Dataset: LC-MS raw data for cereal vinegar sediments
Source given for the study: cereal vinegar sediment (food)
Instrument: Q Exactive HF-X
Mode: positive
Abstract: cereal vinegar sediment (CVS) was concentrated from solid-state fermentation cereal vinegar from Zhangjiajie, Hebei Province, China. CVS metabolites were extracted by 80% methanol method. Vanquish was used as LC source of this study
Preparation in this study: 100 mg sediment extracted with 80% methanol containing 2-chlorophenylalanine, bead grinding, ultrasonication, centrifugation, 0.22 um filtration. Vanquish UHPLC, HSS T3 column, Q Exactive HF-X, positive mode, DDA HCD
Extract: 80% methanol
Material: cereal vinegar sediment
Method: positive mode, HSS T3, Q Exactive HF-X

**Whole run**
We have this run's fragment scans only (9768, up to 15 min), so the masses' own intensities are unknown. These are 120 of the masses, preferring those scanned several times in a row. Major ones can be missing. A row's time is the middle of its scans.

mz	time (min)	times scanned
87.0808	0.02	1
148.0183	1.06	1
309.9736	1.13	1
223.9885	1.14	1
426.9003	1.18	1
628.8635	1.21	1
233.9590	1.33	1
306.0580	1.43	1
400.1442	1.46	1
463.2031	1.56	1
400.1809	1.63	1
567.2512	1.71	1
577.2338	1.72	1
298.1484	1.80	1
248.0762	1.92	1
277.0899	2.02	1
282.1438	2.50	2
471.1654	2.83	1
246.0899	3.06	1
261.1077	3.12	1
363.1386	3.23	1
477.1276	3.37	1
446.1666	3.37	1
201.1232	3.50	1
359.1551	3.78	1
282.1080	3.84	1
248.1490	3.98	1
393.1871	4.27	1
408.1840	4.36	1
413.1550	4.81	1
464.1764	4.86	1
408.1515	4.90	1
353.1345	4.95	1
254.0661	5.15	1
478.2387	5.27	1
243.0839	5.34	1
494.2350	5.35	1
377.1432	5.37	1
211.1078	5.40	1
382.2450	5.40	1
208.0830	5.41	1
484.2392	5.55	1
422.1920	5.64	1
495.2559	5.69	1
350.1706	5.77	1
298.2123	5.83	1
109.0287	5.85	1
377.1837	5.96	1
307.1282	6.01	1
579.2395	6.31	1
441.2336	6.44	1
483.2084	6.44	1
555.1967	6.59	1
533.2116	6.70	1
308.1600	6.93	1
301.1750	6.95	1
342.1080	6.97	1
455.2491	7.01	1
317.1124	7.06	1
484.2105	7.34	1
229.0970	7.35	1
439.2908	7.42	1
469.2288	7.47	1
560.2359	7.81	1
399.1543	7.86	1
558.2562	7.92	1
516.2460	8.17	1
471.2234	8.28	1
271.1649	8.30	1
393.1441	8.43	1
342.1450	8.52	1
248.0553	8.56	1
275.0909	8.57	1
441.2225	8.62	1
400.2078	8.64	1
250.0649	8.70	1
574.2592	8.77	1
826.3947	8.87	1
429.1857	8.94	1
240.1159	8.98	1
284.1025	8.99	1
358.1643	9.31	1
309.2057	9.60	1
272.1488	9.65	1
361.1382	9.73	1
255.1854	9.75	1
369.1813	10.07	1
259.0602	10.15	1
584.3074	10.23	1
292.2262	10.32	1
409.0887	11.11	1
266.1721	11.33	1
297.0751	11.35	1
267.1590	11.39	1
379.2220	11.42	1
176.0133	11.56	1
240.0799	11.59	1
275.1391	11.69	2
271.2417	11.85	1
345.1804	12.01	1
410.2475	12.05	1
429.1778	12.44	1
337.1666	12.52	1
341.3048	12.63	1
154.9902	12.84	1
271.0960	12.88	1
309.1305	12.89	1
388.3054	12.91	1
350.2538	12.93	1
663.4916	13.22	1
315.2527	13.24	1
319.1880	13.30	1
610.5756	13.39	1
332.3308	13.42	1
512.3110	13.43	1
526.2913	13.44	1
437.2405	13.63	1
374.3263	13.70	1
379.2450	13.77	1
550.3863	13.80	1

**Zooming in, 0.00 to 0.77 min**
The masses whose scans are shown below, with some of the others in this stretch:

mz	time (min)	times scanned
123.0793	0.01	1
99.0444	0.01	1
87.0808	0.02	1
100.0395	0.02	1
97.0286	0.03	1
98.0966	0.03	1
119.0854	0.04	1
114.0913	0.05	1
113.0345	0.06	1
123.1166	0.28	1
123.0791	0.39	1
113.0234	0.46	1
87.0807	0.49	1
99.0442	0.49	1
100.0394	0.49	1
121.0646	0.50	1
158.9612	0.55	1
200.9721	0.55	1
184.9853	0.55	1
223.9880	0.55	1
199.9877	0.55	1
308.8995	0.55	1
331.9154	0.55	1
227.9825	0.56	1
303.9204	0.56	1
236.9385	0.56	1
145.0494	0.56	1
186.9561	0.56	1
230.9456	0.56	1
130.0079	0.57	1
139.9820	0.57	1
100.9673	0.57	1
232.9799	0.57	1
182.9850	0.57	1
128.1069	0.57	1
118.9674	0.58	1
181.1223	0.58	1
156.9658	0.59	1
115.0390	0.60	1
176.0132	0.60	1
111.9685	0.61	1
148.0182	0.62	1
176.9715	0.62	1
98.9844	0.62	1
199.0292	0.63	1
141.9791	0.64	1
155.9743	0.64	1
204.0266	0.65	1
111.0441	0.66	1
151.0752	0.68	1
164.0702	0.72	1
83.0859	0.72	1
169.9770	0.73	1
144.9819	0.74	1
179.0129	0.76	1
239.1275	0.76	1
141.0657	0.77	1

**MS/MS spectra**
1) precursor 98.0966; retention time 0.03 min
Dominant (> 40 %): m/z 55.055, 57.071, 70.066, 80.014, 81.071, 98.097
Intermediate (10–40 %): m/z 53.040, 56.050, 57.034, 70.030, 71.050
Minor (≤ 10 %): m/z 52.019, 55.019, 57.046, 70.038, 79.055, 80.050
Best ion formula, uncertain: C6H12N+. (p = 0.68).
Assigned peaks:
  53.040: C4H5+ (C2H7N lost)
  55.055: C4H7+ (C2H5N lost)
  56.050: C3H6N+ (C3H6 lost)
  57.071: C4H9+ (C2H3N lost)
  70.066: C4H8N+ (C2H4 lost)
  81.071: C6H9+ (NH3 lost)
  98.097: C6H12N+ (precursor)

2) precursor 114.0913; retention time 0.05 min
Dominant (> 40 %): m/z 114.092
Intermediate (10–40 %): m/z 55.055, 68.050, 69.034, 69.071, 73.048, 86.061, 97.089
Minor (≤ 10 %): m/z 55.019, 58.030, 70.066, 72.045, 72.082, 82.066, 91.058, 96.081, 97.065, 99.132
Composition C6H12NO+; not identified further. (p = 0.95).
Candidates for C6H11NO [M+H]+, with the chance of each:
  N-hex-2-enylidenehydroxylamine, CCCC=CC=NO, p=31%
  (NE)-N-(2-methylpent-1-en-3-ylidene)hydroxylamine, C=C(C)C(CC)=NO, p=7%
  N-(2-methylpent-2-enylidene)hydroxylamine, CCC=C(C)C=NO, p=6%
  Caprolactam, OC1=NCCCCC1, p=5%
  (NE)-N-(4-methylpent-3-en-2-ylidene)hydroxylamine, CC(C)=CC(C)=NO, p=4%
  something else, p=47%
Assigned peaks:
  55.019: C3H3O+ (C3H9N lost)
  55.055: C4H7+ (C2H5NO lost)
  58.030: C2H4NO+ (C4H8 lost)
  68.050: C4H6N+ (C2H6O lost)
  69.034: C4H5O+ (C2H7N lost)
  69.071: C5H9+ (CH3NO lost)
  70.066: C4H8N+ (C2H4O lost)
  72.045: C3H6NO+ (C3H6 lost)
  72.082: C4H10N+ (C2H2O lost)
  82.066: C5H8N+ (CH4O lost)
  86.061: C4H8NO+ (C2H4 lost)
  96.081: C6H10N+ (H2O lost)
  97.065: C6H9O+ (NH3 lost)
  114.092: C6H12NO+ (precursor)

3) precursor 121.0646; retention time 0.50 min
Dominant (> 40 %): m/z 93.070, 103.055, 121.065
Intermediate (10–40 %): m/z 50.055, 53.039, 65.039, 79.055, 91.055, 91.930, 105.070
Composition C8H9O+; not identified further. (p = 1.00).
Assigned peaks:
  53.039: C4H5+ (C4H4O lost)
  65.039: C5H5+ (C3H4O lost)
  79.055: C6H7+ (C2H2O lost)
  91.055: C7H7+ (CH2O lost)
  93.070: C7H9+ (CO lost)
  103.055: C8H7+ (H2O lost)
  121.065: C8H9O+ (precursor)

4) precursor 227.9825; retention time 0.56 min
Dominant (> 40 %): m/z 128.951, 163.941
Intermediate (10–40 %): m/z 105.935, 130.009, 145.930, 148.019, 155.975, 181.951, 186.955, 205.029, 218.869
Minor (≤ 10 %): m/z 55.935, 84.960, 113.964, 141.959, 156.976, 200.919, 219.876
Likely inorganic or metal-containing ion. (p = 0.65)

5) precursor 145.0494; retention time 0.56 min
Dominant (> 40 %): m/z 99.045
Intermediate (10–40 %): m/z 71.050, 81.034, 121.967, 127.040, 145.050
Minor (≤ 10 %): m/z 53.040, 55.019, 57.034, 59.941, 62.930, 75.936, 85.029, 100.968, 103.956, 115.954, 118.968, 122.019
Composition C6H9O4+; not identified further. (p = 1.00).
Assigned peaks:
  53.040: C4H5+ (C2H4O4 lost)
  57.034: C3H5O+ (C3H4O3 lost)
  71.050: C4H7O+ (C2H2O3 lost)
  81.034: C5H5O+ (CH2O2 + H2O lost)
  85.029: C4H5O2+ (C2H4O2 lost)
  99.045: C5H7O2+ (CH2O2 lost)
  127.040: C6H7O3+ (H2O lost)
  145.050: C6H9O4+ (precursor)

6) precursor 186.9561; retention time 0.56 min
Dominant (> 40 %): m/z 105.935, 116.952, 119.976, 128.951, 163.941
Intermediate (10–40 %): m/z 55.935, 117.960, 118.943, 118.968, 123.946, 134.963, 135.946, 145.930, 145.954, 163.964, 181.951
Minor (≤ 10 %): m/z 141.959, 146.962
Likely inorganic or metal-containing ion. (p = 0.80)

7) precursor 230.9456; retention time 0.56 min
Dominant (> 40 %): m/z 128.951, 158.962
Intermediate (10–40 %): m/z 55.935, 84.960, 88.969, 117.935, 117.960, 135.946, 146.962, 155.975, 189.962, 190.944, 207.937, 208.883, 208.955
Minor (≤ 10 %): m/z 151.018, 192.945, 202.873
Best ion formula, uncertain: C5H5Cl2O6+.

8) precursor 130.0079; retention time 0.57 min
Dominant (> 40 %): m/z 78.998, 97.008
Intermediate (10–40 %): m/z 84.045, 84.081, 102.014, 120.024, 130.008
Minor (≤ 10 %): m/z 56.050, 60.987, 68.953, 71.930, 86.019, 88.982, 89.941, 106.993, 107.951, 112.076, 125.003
Probably not a sample metabolite as such: aluminium adduct ion, AlC3H5NO3+. (p = 0.52)

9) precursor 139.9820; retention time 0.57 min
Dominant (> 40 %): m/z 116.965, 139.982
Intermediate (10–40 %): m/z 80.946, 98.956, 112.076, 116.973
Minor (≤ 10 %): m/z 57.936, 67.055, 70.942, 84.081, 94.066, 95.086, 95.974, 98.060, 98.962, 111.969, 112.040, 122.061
Likely inorganic or metal-containing ion. (p = 0.80)

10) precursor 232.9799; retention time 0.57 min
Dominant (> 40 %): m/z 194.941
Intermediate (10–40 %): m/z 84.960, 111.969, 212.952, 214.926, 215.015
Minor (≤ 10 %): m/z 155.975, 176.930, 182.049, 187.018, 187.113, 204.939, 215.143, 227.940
Likely inorganic or metal-containing ion. (p = 0.65)

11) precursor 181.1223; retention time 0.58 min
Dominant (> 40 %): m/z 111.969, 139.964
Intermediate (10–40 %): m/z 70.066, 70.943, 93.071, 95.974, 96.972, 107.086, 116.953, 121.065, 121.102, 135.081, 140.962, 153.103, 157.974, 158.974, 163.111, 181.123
Losses from the precursor: C2H6O to 135.081, C2H4O2 to 121.102. Fragments with one fitting formula: 153.103 C8H13N2O+, 135.081 C9H11O+, 121.102 C9H13+, 121.065 C8H9O+, 107.086 C8H11+, 93.071 C7H9+. No formula scored well. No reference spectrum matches.

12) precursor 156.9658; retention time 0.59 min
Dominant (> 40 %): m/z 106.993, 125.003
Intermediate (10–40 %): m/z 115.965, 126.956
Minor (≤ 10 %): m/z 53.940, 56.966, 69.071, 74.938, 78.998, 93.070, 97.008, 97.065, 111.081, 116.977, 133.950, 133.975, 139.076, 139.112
Losses from the precursor: CH2O to 126.956. No formula scored well. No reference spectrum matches.

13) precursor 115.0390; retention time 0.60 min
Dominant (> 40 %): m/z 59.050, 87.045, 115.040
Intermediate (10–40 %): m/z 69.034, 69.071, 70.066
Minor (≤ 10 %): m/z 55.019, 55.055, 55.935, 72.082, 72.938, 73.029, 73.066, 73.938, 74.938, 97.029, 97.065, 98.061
Losses from the precursor: CO to 87.045, CH2O2 to 69.034. Fragments with one fitting formula: 97.029 C5H5O2+, 87.045 C4H7O2+, 73.029 C3H5O2+, 69.034 C4H5O+. No formula scored well. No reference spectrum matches.

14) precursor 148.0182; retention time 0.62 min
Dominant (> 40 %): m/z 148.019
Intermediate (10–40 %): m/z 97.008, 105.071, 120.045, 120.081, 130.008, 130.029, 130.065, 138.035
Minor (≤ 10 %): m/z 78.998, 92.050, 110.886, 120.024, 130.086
Losses from the precursor: H2O to 130.008, CO to 120.024. No formula scored well. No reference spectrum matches.

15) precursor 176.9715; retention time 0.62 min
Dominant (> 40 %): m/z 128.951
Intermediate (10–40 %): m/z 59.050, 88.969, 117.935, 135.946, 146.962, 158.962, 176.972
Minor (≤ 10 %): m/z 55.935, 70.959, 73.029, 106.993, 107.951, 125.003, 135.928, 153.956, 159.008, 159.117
Likely inorganic or metal-containing ion. (p = 0.80)

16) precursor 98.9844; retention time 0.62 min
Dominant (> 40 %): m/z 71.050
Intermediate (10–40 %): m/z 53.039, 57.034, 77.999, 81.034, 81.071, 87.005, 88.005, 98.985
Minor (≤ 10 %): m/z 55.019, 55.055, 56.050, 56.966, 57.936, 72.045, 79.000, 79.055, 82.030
No formula scored well. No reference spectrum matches.

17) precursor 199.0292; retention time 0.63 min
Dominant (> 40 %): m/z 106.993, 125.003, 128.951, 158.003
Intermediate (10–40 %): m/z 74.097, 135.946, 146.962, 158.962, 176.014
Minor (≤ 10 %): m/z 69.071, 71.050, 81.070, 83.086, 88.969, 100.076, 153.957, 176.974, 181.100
No formula scored well. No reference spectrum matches.

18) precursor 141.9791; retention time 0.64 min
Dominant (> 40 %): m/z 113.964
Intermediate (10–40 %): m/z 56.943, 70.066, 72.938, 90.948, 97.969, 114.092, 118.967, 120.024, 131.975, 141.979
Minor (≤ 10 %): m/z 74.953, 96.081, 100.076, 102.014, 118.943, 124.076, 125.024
No formula scored well. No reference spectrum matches.

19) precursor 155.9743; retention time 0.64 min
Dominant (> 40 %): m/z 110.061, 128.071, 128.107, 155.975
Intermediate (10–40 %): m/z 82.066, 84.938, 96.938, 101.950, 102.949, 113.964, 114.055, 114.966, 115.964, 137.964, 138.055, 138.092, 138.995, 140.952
Losses from the precursor: H2O to 137.964, C2H2O to 113.964. No formula scored well. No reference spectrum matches.

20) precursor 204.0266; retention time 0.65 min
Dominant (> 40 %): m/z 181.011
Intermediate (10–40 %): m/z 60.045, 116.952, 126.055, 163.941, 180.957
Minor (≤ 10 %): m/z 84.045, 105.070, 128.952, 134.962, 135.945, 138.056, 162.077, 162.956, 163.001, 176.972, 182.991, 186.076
Fragments with one fitting formula: 60.045 C2H6NO+. No formula scored well. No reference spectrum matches.

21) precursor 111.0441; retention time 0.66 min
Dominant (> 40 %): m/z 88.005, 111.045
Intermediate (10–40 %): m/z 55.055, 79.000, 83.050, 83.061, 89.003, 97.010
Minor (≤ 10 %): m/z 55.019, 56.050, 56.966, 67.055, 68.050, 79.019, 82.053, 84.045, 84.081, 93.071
Ion C6H7O2+, likely [M+H]+ of C6H6O2; structure open.

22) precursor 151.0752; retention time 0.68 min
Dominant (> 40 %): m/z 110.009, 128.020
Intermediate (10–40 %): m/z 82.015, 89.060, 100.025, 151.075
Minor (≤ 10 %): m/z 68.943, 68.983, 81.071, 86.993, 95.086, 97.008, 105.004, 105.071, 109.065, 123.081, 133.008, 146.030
Ion C9H11O2+, likely [M+H]+ of C9H10O2; structure open. Some main peaks are unassigned, so the spectrum may be mixed.

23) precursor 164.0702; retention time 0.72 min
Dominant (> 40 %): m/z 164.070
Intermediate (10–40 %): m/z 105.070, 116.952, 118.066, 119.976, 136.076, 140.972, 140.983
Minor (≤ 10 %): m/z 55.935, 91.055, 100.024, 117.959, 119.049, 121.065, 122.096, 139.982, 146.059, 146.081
Best ion formula, uncertain: C9H10NO2+.

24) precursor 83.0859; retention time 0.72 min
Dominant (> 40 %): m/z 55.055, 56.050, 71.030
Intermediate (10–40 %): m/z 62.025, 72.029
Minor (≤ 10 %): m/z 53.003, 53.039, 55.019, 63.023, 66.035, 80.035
Losses from the precursor: C2H4 to 55.055. Fragments with one fitting formula: 53.039 C4H5+. No formula scored well. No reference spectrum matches.

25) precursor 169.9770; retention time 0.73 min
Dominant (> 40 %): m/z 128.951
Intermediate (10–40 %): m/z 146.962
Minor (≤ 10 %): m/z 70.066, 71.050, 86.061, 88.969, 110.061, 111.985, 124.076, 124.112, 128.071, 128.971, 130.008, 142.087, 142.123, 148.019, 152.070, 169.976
Likely inorganic or metal-containing ion. (p = 0.80)

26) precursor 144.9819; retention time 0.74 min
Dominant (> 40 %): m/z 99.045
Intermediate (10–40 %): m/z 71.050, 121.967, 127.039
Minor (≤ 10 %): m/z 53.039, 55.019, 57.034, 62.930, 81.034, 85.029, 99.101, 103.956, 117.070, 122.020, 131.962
No formula scored well. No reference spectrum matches.

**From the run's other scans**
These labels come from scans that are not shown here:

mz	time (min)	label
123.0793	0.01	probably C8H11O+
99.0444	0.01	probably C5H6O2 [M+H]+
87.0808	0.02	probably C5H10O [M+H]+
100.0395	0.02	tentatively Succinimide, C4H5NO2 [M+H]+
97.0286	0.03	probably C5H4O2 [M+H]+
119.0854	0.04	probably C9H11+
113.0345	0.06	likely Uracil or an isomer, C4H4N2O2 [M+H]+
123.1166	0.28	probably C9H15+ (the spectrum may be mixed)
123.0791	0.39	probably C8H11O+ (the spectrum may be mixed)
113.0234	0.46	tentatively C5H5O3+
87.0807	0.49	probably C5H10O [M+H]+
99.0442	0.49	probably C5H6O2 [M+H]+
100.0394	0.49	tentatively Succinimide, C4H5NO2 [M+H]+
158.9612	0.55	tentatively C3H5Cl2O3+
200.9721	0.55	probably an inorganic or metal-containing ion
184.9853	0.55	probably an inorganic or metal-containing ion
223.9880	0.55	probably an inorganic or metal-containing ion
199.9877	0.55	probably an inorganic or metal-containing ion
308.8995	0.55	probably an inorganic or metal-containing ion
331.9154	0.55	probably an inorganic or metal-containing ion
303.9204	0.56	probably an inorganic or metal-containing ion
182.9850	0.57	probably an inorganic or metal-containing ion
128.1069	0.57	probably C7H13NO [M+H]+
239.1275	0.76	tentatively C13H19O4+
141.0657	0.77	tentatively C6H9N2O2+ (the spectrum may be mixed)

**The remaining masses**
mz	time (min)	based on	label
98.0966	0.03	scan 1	tentatively C6H12N+
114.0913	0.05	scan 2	C6H12NO+
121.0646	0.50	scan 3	C8H9O+
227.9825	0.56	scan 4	probably an inorganic or metal-containing ion
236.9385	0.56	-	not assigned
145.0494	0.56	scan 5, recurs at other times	C6H9O4+ (perhaps background, or a peak's tail)
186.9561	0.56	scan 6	probably an inorganic or metal-containing ion
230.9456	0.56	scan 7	tentatively C5H5Cl2O6+
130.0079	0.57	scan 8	probably an aluminium adduct ion
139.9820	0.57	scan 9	probably an inorganic or metal-containing ion
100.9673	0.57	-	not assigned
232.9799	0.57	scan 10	probably an inorganic or metal-containing ion
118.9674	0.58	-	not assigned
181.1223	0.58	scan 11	not assigned
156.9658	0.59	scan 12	not assigned
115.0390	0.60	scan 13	not assigned
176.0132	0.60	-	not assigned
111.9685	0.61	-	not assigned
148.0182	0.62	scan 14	not assigned
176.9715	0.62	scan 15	probably an inorganic or metal-containing ion
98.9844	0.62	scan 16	not assigned
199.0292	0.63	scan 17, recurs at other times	not assigned (perhaps background, or a peak's tail)
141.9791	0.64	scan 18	not assigned
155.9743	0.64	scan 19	not assigned
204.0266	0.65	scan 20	not assigned
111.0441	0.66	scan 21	probably C6H6O2 [M+H]+
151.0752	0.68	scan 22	probably C9H10O2 [M+H]+ (the spectrum may be mixed)
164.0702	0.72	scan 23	tentatively C9H10NO2+
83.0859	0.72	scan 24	not assigned
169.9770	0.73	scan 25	probably an inorganic or metal-containing ion
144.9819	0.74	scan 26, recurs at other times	not assigned (perhaps background, or a peak's tail)
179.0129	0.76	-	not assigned